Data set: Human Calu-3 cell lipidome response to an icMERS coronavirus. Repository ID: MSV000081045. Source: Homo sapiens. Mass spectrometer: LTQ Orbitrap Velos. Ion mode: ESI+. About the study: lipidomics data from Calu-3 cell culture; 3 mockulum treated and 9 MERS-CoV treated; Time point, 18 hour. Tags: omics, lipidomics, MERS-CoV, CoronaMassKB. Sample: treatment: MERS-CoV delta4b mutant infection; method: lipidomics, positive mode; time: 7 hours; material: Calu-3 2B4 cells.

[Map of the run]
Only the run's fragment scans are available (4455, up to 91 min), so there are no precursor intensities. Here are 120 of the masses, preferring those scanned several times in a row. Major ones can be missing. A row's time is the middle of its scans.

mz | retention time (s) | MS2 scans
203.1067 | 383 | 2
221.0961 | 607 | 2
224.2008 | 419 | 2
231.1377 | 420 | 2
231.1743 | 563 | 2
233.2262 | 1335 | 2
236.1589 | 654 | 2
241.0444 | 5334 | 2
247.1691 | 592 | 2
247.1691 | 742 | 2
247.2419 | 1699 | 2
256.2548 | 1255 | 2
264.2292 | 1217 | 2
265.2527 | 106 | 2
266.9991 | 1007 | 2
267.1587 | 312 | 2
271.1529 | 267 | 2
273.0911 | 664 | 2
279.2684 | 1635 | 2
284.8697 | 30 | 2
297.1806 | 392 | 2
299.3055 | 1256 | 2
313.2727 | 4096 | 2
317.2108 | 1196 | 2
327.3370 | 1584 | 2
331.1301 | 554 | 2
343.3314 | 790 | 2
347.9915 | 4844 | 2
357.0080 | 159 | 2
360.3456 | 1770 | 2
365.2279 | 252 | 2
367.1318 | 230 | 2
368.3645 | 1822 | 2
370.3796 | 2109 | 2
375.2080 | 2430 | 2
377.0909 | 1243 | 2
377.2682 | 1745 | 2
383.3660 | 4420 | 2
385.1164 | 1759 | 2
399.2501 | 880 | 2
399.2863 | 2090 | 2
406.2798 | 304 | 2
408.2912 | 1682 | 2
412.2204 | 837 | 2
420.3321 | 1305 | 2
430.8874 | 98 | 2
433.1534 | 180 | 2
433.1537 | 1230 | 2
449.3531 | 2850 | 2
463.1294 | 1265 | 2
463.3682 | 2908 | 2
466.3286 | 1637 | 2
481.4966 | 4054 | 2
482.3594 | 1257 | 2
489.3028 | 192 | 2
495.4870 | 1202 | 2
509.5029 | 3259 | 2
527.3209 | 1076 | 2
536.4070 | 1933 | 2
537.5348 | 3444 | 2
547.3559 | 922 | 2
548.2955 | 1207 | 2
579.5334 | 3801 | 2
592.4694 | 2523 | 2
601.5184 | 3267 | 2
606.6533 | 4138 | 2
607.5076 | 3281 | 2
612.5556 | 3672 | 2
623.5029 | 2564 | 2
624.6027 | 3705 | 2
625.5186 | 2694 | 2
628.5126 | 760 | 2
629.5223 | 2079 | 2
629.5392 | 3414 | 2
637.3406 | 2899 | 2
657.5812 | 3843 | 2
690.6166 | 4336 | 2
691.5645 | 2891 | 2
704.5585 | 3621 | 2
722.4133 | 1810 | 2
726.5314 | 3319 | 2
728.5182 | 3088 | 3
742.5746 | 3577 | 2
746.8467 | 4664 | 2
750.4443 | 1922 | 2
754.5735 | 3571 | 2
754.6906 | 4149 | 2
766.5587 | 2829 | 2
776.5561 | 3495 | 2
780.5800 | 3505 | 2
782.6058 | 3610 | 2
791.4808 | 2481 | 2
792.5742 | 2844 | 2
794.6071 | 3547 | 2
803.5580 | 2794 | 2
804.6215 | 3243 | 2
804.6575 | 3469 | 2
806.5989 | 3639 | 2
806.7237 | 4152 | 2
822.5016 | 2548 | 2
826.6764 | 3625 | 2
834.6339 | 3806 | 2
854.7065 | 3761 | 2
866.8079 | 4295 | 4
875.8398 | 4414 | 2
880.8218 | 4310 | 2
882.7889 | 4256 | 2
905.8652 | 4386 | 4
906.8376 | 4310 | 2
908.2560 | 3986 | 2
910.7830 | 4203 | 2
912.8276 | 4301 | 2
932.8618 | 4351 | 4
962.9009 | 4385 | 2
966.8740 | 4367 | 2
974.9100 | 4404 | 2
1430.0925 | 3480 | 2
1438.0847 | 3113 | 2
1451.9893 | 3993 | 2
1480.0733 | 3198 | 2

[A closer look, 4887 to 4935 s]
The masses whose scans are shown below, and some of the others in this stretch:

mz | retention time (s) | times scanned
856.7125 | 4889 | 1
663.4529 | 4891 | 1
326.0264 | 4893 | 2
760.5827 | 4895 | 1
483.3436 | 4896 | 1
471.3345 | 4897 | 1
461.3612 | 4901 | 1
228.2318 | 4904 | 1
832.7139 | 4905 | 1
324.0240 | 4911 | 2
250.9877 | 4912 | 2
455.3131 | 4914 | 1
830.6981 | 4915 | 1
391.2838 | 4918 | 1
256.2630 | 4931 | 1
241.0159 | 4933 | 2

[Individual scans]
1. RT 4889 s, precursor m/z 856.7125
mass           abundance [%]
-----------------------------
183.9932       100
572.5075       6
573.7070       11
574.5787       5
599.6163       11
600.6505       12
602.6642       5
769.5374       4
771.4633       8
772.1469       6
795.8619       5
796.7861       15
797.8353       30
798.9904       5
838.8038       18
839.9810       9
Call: Ion formula probably C50H99NO7P+. A better scan would help confirm this.

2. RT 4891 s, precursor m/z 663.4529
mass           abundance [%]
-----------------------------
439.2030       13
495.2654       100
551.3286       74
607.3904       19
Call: [M+H]+ of C42H63O4P; best candidate, uncertain: Tris(2,4-di-tert-butylphenyl)phosphate, CC(C)(C)c1ccc(OP(=O)(Oc2ccc(C(C)(C)C)cc2C(C)(C)C)Oc2ccc(C(C)(C)C)cc2C(C)(C)C)c(C(C)(C)C)c1.
Annotated peaks: 439.2030 C26H32O4P+; 495.2654 C30H40O4P+; 551.3286 C34H48O4P+; 607.3904 C38H56O4P+ (loss of C4H8)
Ranked candidates for C42H63O4P [M+H]+: 0.54 Tris(2,4-di-tert-butylphenyl)phosphate, CC(C)(C)c1ccc(OP(=O)(Oc2ccc(C(C)(C)C)cc2C(C)(C)C)Oc2ccc(C(C)(C)C)cc2C(C)(C)C)c(C(C)(C)C)c1; 0.04 tris(3,5-ditert-butylphenyl) phosphate, CC(C)(C)c1cc(OP(=O)(Oc2cc(C(C)(C)C)cc(C(C)(C)C)c2)Oc2cc(C(C)(C)C)cc(C(C)(C)C)c2)cc(C(C)(C)C)c1; 0.42 other

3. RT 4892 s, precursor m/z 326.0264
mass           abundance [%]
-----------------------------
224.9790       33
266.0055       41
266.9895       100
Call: Losses from the precursor: C2H4O2 to 266.0055. Formula candidates: C12H12N3O4S2+, score 0.51. The first would be C12H11N3O4S2 as [M+H]+. Under C12H12N3O4S2+: assigned ions: 266.9895 C10H7N2O3S2+, 266.0055 C10H8N3O2S2+, 224.9790 C8H5N2O2S2+. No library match.

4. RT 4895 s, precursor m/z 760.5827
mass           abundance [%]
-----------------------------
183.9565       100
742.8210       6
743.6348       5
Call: Ion formula C42H83NO8P+; adduct and structure open. A better scan would help confirm this.

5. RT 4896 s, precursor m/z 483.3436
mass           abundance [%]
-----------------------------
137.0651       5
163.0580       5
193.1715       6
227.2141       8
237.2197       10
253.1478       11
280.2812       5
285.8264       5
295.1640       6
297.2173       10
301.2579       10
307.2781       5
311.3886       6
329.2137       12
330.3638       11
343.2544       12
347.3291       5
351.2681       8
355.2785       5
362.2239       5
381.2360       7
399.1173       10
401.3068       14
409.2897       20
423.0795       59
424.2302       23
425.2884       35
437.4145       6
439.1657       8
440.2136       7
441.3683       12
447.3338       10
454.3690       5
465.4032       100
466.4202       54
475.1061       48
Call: Ion formula probably C29H48NaO4+. Another ion of the same compound would help confirm this.

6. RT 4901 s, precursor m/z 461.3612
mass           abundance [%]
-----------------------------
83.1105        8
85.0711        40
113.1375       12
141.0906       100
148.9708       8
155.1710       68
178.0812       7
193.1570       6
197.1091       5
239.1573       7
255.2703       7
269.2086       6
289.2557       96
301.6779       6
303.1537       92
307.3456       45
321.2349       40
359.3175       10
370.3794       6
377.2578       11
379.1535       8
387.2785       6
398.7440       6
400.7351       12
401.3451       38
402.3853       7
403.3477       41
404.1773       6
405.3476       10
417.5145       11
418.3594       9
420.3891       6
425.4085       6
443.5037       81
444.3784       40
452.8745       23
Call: Ion formula probably C29H49O4+. Some main peaks are unassigned, so the spectrum may be mixed.

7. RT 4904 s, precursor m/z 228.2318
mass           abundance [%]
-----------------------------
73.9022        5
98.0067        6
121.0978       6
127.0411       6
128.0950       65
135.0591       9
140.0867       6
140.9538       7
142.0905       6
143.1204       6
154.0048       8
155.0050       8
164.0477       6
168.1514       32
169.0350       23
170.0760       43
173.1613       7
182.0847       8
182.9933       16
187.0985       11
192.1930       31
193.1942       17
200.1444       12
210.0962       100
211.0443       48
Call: Ion formula probably C14H30NO+. Some main peaks are unassigned, so the spectrum may be mixed.

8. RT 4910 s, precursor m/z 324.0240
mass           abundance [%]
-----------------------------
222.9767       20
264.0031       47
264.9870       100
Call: Losses from the precursor: C2H4O2 to 264.0031. Formula candidates: C8H16KNO8P+, score 0.31. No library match.

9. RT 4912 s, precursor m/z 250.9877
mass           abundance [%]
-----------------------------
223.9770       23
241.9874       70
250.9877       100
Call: Reads as inorganic or metal-containing ion.

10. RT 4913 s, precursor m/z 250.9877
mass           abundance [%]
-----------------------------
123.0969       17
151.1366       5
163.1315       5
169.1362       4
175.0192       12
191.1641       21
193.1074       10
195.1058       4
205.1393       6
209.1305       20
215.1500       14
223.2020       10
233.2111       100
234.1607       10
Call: Reads as inorganic or metal-containing ion. A better scan would help confirm this.

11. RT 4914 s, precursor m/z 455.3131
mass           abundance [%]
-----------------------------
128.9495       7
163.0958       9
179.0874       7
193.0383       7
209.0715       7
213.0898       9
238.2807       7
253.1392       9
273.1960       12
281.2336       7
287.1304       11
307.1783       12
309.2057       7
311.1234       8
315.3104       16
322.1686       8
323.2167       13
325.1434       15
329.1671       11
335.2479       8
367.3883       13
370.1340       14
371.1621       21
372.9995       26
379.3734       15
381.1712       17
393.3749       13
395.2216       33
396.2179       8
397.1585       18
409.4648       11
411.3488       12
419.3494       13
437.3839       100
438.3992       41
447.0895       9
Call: Ion formula probably C27H44NaO4+. Another ion of the same compound would help confirm this.

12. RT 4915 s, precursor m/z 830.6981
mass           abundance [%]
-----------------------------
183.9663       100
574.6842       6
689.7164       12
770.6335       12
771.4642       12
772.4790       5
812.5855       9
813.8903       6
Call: Ion formula probably C48H97NO7P+. A better scan would help confirm this. Some main peaks are unassigned, so the spectrum may be mixed.

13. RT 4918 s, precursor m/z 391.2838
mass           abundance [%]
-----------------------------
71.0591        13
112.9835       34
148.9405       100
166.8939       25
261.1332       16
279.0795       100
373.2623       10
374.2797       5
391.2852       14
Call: Ion formula probably C24H39O4+. A better scan would help confirm this. Some main peaks are unassigned, so the spectrum may be mixed.

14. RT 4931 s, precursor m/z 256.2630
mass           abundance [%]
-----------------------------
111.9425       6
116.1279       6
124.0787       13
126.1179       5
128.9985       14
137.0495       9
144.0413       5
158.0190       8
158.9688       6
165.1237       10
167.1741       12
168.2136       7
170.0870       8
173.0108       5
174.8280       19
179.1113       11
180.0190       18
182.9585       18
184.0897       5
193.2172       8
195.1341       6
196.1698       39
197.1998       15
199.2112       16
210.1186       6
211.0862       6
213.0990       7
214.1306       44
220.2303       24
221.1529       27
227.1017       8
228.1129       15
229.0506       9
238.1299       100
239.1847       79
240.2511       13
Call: Ion formula probably C16H34NO+.

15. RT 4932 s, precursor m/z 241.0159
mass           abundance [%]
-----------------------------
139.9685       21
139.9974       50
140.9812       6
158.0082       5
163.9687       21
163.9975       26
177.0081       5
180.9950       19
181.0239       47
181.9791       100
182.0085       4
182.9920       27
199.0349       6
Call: Reads as calcium adduct ion (CaC4H13N2O5S+).

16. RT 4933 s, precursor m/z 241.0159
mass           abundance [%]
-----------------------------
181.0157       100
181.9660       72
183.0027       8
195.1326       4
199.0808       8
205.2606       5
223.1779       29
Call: Reads as inorganic or metal-containing ion. A better scan would help confirm this.

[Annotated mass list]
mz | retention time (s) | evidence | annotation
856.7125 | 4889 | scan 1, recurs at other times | tentatively C50H99NO7P+ (perhaps background, or a peak's tail)
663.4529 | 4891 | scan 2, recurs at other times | tentatively Tris(2,4-di-tert-butylphenyl)phosphate, C42H63O4P [M+H]+, usually a lab contaminant (perhaps background, or a peak's tail)
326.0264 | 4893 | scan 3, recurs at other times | unassigned (perhaps background, or a peak's tail)
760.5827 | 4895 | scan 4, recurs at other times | probably C42H83NO8P+ (perhaps background, or a peak's tail)
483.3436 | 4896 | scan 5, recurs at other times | tentatively C29H48NaO4+ (perhaps background, or a peak's tail)
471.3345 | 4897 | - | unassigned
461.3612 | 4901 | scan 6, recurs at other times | tentatively C29H49O4+ (the spectrum may be mixed) (perhaps background, or a peak's tail)
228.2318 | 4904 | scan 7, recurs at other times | tentatively C14H30NO+ (the spectrum may be mixed) (perhaps background, or a peak's tail)
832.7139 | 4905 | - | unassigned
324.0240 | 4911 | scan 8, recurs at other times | unassigned (perhaps background, or a peak's tail)
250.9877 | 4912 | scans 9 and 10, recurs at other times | probably an inorganic or metal-containing ion (perhaps background, or a peak's tail)
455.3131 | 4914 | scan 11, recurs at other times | tentatively C27H44NaO4+ (perhaps background, or a peak's tail)
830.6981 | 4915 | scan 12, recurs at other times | tentatively C48H97NO7P+ (the spectrum may be mixed) (perhaps background, or a peak's tail)
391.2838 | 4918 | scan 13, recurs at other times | tentatively C24H39O4+ (the spectrum may be mixed) (perhaps background, or a peak's tail)
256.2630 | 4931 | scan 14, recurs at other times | tentatively C16H34NO+ (perhaps background, or a peak's tail)
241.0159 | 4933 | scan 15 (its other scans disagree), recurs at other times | probably a calcium adduct ion (perhaps background, or a peak's tail)